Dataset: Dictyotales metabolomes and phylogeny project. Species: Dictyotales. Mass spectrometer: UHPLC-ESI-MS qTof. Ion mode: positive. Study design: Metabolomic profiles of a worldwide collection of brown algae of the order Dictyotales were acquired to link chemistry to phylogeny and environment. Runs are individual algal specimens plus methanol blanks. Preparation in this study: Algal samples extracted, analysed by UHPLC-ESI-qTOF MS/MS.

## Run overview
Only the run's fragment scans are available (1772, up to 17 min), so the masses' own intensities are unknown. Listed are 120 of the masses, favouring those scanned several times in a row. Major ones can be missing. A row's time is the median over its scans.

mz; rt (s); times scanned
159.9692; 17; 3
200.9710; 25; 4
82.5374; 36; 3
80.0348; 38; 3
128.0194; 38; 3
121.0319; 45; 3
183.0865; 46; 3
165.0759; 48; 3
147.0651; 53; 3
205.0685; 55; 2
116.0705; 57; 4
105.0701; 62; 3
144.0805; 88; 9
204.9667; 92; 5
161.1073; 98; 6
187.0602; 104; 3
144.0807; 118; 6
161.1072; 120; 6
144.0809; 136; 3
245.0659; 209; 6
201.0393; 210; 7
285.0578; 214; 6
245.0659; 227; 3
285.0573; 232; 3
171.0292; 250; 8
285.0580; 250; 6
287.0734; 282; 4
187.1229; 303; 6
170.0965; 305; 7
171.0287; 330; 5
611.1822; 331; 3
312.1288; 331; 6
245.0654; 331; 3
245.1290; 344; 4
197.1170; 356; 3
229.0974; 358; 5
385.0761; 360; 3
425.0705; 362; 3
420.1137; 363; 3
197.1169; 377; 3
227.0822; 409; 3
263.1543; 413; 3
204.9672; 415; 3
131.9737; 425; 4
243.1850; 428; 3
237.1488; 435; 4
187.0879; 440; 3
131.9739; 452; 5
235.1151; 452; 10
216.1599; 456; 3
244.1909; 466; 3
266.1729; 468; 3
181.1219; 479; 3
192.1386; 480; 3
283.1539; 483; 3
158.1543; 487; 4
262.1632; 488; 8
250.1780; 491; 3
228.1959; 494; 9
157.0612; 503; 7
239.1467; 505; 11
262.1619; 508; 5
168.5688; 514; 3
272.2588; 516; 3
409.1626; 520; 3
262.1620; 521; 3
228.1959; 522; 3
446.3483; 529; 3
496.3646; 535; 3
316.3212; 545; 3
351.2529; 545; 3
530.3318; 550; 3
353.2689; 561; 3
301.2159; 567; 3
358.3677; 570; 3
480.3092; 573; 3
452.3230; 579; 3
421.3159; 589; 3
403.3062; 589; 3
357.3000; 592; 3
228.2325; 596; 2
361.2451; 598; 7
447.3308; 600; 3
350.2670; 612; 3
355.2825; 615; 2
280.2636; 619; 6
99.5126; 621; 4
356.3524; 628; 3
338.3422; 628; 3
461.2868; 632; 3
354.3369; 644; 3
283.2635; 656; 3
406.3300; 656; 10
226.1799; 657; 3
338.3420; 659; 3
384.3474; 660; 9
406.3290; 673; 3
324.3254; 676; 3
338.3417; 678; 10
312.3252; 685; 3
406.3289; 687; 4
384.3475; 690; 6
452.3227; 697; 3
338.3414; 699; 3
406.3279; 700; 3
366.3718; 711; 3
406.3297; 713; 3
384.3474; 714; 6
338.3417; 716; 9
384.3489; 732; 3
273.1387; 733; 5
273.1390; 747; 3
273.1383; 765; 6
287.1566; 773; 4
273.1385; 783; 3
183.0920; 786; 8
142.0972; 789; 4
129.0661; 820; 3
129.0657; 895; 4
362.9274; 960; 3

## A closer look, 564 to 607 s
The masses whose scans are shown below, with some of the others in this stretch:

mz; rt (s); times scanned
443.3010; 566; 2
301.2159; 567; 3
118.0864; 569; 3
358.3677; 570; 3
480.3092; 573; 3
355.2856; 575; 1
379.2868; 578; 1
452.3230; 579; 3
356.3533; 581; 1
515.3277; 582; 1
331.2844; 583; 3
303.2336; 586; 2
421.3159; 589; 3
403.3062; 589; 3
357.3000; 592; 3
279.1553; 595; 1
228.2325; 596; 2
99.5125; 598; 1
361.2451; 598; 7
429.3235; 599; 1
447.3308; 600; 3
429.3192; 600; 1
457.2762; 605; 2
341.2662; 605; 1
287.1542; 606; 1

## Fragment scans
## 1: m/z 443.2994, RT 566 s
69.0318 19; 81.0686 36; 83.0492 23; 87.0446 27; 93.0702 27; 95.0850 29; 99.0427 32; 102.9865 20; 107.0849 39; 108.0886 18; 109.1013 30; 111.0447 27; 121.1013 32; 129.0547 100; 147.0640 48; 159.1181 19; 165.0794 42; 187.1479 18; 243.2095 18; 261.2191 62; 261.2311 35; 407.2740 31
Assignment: By mass alone: 121.1013 C9H13+, 111.0447 C6H7O2+, 109.1013 C8H13+, 107.0849 C8H11+, 95.0850 C7H11+, 93.0702 C7H9+, 87.0446 C4H7O2+.

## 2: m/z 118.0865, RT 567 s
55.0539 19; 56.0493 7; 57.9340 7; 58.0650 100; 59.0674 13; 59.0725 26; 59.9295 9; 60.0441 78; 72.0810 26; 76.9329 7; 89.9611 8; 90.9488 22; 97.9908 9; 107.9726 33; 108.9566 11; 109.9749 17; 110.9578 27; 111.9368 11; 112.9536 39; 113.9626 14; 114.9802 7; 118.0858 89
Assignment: The ion is C5H12NO2+.
Fragment ions: 55.0539 C4H7+ (loss of CH5NO2); 56.0493 C3H6N+ (loss of C2H6O2); 58.0650 C3H8N+ (loss of C2H4O2); 60.0441 C2H6NO+ (loss of C3H6O); 72.0810 C4H10N+ (loss of CH2O2); 118.0858 C5H12NO2+ (precursor)

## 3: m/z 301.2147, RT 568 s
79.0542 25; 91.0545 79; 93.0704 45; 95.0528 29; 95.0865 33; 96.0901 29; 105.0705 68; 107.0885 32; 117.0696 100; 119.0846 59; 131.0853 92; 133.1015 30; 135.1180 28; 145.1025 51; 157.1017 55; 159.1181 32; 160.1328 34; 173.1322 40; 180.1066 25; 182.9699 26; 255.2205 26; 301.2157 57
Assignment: The ion is C20H29O2+.
Fragment ions: 79.0542 C6H7+; 91.0545 C7H7+; 93.0704 C7H9+; 95.0865 C7H11+; 105.0705 C8H9+; 117.0696 C9H9+; 119.0846 C9H11+; 131.0853 C10H11+; 133.1015 C10H13+; 157.1017 C12H13+; 173.1322 C13H17+; 301.2157 C20H29O2+ (precursor)

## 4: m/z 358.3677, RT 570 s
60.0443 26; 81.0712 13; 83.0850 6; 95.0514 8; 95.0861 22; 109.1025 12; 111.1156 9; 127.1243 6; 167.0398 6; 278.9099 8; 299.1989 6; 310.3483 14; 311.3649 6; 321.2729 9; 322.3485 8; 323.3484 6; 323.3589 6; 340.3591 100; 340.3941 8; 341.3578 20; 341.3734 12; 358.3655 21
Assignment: The ion is C22H48NO2+.
Fragment ions: 60.0443 C2H6NO+; 83.0850 C6H11+; 95.0861 C7H11+; 310.3483 C21H44N+ (loss of CH4O2); 322.3485 C22H44N+ (loss of 2 H2O); 340.3591 C22H46NO+ (loss of H2O); 358.3655 C22H48NO2+ (precursor)

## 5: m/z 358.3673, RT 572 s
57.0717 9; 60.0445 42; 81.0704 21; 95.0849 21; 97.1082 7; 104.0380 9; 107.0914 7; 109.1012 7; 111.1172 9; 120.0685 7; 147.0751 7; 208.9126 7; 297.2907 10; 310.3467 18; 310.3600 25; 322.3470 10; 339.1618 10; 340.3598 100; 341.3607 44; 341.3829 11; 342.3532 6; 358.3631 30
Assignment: Tentative composition C22H48NO2+.

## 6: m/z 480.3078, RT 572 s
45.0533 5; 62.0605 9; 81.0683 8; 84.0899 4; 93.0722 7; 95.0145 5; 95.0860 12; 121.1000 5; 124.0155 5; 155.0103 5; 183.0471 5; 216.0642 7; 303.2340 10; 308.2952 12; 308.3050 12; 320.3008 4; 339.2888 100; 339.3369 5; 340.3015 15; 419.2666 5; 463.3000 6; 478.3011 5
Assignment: Lipid: LPE 18:1 (C23H46NO7P, [M+H]+).
Fragment ions: 62.0605 C2H8NO+; 95.0860 C7H11+; 124.0155 C2H7NO3P+; 155.0103 C3H8O5P+; 216.0642 C5H15NO6P+; 308.2952 C20H38NO+; 339.2888 C21H39O3+

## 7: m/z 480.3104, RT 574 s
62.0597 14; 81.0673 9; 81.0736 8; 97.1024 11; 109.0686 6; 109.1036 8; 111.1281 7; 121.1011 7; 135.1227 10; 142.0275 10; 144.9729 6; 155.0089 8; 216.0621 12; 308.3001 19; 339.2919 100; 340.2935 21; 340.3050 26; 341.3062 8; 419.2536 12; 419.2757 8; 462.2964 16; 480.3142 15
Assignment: lysophosphatidylethanolamine; LPE 18:1; C23H46NO7P; [M+H]+.
Fragment ions: 62.0597 C2H8NO+; 121.1011 C9H13+; 216.0621 C5H15NO6P+; 419.2536 C21H40O6P+ (loss of C2H7NO); 462.2964 C23H45NO6P+ (loss of H2O); 480.3142 C23H47NO7P+ (precursor)

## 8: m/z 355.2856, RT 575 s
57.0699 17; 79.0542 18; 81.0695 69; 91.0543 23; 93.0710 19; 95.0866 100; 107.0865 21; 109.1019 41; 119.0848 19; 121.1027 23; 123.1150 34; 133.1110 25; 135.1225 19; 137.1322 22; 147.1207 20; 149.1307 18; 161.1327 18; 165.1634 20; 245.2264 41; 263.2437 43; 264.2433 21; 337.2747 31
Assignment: The ion is C21H39O4+.

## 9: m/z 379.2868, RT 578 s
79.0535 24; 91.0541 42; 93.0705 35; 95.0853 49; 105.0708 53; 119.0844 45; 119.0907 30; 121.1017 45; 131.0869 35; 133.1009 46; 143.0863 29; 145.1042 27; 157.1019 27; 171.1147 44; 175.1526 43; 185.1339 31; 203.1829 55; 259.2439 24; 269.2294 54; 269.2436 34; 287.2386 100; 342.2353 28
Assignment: By mass alone: 157.1019 C12H13+, 143.0863 C11H11+, 133.1009 C10H13+, 121.1017 C9H13+, 105.0708 C8H9+, 95.0853 C7H11+, 93.0705 C7H9+, 91.0541 C7H7+, 79.0535 C6H7+. Possible markers: 91.0541 (benzyl or tropylium).

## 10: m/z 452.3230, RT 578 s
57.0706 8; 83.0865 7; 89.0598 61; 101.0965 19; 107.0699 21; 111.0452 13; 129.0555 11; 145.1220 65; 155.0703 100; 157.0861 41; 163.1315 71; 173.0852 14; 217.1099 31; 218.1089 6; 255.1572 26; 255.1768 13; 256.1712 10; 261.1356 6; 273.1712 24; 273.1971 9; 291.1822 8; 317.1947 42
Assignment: The ion is C22H46NO8+.
Fragment ions: 57.0706 C4H9+; 83.0865 C6H11+; 89.0598 C4H9O2+; 101.0965 C6H13O+; 107.0699 C4H11O3+; 129.0555 C6H9O3+; 145.1220 C8H17O2+; 155.0703 C8H11O3+; 157.0861 C8H13O3+; 217.1099 C13H15NO2+•

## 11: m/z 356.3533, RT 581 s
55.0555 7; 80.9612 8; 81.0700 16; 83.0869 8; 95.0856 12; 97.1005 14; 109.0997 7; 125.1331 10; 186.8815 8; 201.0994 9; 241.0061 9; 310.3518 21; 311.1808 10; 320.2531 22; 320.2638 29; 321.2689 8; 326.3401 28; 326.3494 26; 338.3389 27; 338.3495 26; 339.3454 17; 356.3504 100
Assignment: The ion is C22H46NO2+. This scan alone may not settle the call.

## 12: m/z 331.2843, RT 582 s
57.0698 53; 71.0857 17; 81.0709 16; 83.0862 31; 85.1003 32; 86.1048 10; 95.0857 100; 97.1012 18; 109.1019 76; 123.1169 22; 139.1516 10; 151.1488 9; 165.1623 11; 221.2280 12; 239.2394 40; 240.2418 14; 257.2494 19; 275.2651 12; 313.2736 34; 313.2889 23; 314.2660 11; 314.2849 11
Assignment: C19H38O4, [M+H]+: MG 16:0 or an isomer (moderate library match). The spectrum does not separate it from Ceratodictyol.
Fragment ions: 57.0698 C4H9+; 71.0857 C5H11+; 83.0862 C6H11+; 85.1003 C6H13+; 95.0857 C7H11+; 97.1012 C7H13+; 109.1019 C8H13+; 123.1169 C9H15+; 151.1488 C11H19+; 313.2736 C19H37O3+ (loss of H2O)

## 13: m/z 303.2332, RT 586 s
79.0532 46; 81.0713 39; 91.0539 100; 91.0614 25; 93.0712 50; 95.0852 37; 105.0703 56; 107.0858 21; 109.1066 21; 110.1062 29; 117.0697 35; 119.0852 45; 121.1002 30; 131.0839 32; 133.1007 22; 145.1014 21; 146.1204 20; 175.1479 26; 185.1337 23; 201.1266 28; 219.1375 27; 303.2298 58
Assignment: By mass alone: 145.1014 C11H13+, 133.1007 C10H13+, 119.0852 C9H11+, 117.0697 C9H9+, 107.0858 C8H11+, 105.0703 C8H9+, 95.0852 C7H11+, 91.0539 C7H7+. Possible markers: 91.0539 (benzyl or tropylium).

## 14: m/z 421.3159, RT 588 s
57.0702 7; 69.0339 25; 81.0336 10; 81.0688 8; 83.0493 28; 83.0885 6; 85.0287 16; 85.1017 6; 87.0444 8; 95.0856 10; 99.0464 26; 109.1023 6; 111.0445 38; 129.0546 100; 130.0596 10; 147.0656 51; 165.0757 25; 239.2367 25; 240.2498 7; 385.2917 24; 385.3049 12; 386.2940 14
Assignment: Ion C22H45O7+, likely [M+H]+ of C22H44O7; structure open.
Fragment ions: 57.0702 C4H9+; 69.0339 C4H5O+; 81.0336 C5H5O+; 83.0493 C5H7O+; 85.0287 C4H5O2+; 85.1017 C6H13+; 87.0444 C4H7O2+; 95.0856 C7H11+; 111.0445 C6H7O2+; 129.0546 C6H9O3+; 147.0656 C6H11O4+; 165.0757 C6H13O5+; 239.2367 C16H31O+
Chance of each structure for C22H44O7 [M+H]+: 2,3,4,5,6-pentahydroxyhexyl hexadecanoate, CCCCCCCCCCCCCCCC(=O)OCC(O)C(O)C(O)C(O)CO, p=18%; CCCCCCCCCCCCCCCC(=O)OC(C(O)CO)C(O)C(O)CO, p=11%; not listed, p=71%

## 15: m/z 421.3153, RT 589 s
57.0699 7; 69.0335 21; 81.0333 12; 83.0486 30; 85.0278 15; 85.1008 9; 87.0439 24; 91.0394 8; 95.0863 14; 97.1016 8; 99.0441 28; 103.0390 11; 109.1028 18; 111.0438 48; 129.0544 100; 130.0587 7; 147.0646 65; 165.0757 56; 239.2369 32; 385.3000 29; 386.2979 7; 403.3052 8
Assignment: Ion C22H45O7+, likely [M+H]+ of C22H44O7; structure open. Likely class: Fatty Acyls.
Fragment ions: 57.0699 C4H9+; 69.0335 C4H5O+; 81.0333 C5H5O+; 83.0486 C5H7O+; 85.0278 C4H5O2+; 85.1008 C6H13+; 87.0439 C4H7O2+; 91.0394 C3H7O3+; 95.0863 C7H11+; 97.1016 C7H13+; 99.0441 C5H7O2+; 103.0390 C4H7O3+; 111.0438 C6H7O2+; 129.0544 C6H9O3+; 147.0646 C6H11O4+; 165.0757 C6H13O5+; 239.2369 C16H31O+; 403.3052 C22H43O6+ (loss of H2O)
Chance of each structure for C22H44O7 [M+H]+: 2,3,4,5,6-pentahydroxyhexyl hexadecanoate, CCCCCCCCCCCCCCCC(=O)OCC(O)C(O)C(O)C(O)CO, p=20%; CCCCCCCCCCCCCCCC(=O)OC(C(O)CO)C(O)C(O)CO, p=10%; CCCCCCCCCCCCCCCC(=O)OC(CO)C(O)C(O)C(O)CO, p=5%; not listed, p=65%

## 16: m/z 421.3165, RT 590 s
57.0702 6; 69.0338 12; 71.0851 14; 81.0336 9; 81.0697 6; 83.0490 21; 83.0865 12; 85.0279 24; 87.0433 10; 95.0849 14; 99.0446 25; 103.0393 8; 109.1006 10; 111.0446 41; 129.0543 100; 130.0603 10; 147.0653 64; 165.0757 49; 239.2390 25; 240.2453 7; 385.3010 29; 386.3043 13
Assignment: Ion C22H45O7+, likely [M+H]+ of C22H44O7; structure open.
Fragment ions: 57.0702 C4H9+; 69.0338 C4H5O+; 71.0851 C5H11+; 81.0336 C5H5O+; 81.0697 C6H9+; 83.0490 C5H7O+; 83.0865 C6H11+; 85.0279 C4H5O2+; 87.0433 C4H7O2+; 95.0849 C7H11+; 99.0446 C5H7O2+; 103.0393 C4H7O3+; 109.1006 C8H13+; 111.0446 C6H7O2+; 129.0543 C6H9O3+; 147.0653 C6H11O4+; 165.0757 C6H13O5+
Chance of each structure for C22H44O7 [M+H]+: 2,3,4,5,6-pentahydroxyhexyl hexadecanoate, CCCCCCCCCCCCCCCC(=O)OCC(O)C(O)C(O)C(O)CO, p=20%; CCCCCCCCCCCCCCCC(=O)OC(C(O)CO)C(O)C(O)CO, p=10%; CCCCCCCCCCCCCCCC(=O)OC(CO)C(O)C(O)C(O)CO, p=5%; not listed, p=65%

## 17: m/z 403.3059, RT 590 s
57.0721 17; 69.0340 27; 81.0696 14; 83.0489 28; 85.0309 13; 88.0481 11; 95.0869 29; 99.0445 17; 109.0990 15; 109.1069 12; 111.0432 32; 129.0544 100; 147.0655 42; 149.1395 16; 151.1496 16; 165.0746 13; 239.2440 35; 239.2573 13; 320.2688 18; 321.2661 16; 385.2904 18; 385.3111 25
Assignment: Comes out with scan 14, and together they fit one molecule, C22H44O7, as [M+H]+ there and [M+H-H2O]+ here. So this ion is probably C22H43O6+.

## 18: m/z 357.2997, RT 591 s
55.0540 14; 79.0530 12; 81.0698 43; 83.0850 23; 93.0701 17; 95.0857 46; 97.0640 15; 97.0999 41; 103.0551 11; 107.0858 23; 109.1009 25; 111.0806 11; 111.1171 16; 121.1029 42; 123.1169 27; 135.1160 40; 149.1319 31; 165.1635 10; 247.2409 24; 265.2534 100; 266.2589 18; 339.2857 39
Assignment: The ion is C21H41O4+.
Fragment ions: 55.0540 C4H7+; 81.0698 C6H9+; 83.0850 C6H11+; 93.0701 C7H9+; 95.0857 C7H11+; 97.0640 C6H9O+; 103.0551 C8H7+; 107.0858 C8H11+; 109.1009 C8H13+; 111.0806 C7H11O+; 111.1171 C8H15+; 123.1169 C9H15+; 135.1160 C10H15+; 149.1319 C11H17+; 165.1635 C12H21+; 247.2409 C18H31+; 265.2534 C18H33O+ (loss of C3H8O3)

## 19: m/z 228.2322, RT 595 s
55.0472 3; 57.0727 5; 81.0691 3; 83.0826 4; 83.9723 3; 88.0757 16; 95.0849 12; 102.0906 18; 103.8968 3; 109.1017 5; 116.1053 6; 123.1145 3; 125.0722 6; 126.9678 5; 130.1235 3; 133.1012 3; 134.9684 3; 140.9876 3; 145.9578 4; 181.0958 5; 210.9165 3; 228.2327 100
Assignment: [M+H]+ of C14H29NO; a weak lead is Tetradecanamide, CCCCCCCCCCCCCC(N)=O or something close to it.

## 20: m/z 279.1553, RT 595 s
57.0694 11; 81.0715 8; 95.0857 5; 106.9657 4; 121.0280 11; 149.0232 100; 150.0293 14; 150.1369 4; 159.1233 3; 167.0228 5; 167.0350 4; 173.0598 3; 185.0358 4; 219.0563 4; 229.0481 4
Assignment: Tentative composition C14H24NaO4+. This scan alone may not settle the call.

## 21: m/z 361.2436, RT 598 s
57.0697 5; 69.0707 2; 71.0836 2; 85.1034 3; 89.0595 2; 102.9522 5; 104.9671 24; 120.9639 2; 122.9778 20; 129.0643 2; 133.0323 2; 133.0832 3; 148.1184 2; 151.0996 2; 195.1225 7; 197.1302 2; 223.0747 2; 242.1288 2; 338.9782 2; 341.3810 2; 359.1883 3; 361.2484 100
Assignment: By mass alone: 89.0595 C4H9O2+, 69.0707 C5H9+, 57.0697 C4H9+.

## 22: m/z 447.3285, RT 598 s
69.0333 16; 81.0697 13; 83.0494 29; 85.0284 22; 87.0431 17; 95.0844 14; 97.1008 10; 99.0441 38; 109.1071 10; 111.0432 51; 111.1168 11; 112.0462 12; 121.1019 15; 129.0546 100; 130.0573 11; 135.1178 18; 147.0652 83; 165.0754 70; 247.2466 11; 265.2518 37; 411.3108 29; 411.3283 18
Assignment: Ion C24H47O7+, likely [M+H]+ of C24H46O7; structure open. Likely class: Fatty Acyls.
Fragment ions: 69.0333 C4H5O+; 81.0697 C6H9+; 83.0494 C5H7O+; 85.0284 C4H5O2+; 97.1008 C7H13+; 99.0441 C5H7O2+; 111.0432 C6H7O2+; 111.1168 C8H15+; 121.1019 C9H13+; 129.0546 C6H9O3+; 135.1178 C10H15+; 147.0652 C6H11O4+; 165.0754 C6H13O5+; 265.2518 C18H33O+; 411.3108 C24H43O5+ (loss of 2 H2O)

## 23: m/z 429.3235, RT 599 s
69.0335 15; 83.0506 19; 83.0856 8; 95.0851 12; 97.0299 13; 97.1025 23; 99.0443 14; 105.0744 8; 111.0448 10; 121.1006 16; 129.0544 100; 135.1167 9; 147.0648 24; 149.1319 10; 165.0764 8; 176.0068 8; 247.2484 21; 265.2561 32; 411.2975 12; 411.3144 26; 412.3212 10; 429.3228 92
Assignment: Precursor loses H2O to 411.3144. By mass alone: 149.1319 C11H17+, 135.1167 C10H15+, 121.1006 C9H13+, 111.0448 C6H7O2+, 99.0443 C5H7O2+, 95.0851 C7H11+, 83.0856 C6H11+.

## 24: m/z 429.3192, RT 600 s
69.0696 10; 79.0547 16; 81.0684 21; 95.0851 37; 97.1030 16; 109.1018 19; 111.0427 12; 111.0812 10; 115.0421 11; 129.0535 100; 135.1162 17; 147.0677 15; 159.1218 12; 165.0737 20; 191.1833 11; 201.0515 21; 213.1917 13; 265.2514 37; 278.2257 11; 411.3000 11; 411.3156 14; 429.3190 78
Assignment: Appears at about the same time as scan 22, and the two masses fit one molecule, C24H46O7, as [M+H]+ there and [M+H-H2O]+ here. That would make the ion C24H45O6+.

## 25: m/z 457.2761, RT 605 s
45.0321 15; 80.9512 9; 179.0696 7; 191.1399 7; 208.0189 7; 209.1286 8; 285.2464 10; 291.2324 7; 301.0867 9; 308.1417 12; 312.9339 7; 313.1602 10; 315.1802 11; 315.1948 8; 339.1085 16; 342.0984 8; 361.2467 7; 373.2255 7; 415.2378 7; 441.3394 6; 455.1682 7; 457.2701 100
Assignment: No annotation.

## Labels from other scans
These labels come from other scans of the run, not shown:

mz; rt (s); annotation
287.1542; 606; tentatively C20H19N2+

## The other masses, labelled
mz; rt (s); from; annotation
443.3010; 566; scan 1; unknown
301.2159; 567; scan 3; C20H29O2+
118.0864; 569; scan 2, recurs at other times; C5H12NO2+ (perhaps background, or a peak's tail)
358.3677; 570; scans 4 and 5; C22H48NO2+
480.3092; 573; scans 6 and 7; LPE 18:1, C23H46NO7P [M+H]+
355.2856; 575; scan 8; probably C21H39O4+
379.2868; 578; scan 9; unknown
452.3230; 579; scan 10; C22H46NO8+
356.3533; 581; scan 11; probably C22H46NO2+
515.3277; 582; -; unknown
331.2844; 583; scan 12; tentatively MG 16:0 or an isomer, C19H38O4 [M+H]+
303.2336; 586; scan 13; unknown
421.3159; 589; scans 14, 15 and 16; probably C22H44O7 [M+H]+
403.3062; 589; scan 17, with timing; probably [M+H-H2O]+ of the molecule that gives 421.3159 (C22H44O7)
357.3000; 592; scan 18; C21H41O4+
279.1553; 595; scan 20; tentatively C14H24NaO4+
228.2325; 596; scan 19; tentatively Tetradecanamide or an isomer, C14H29NO [M+H]+, usually a lab contaminant
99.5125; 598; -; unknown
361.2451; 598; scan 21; unknown
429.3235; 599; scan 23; unknown
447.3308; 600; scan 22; probably C24H46O7 [M+H]+
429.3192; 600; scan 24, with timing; probably [M+H-H2O]+ of the molecule that gives 447.3308 (C24H46O7)
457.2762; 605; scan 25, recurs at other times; unknown (perhaps background, or a peak's tail)
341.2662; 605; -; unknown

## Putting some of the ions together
- At 589 s, 2 masses probably come from one molecule, C22H44O7: 421.3159 [M+H]+ and 403.3062 [M+H-H2O]+.
- At 600 s, 2 masses probably come from one molecule, C24H46O7: 447.3308 [M+H]+ and 429.3192 [M+H-H2O]+.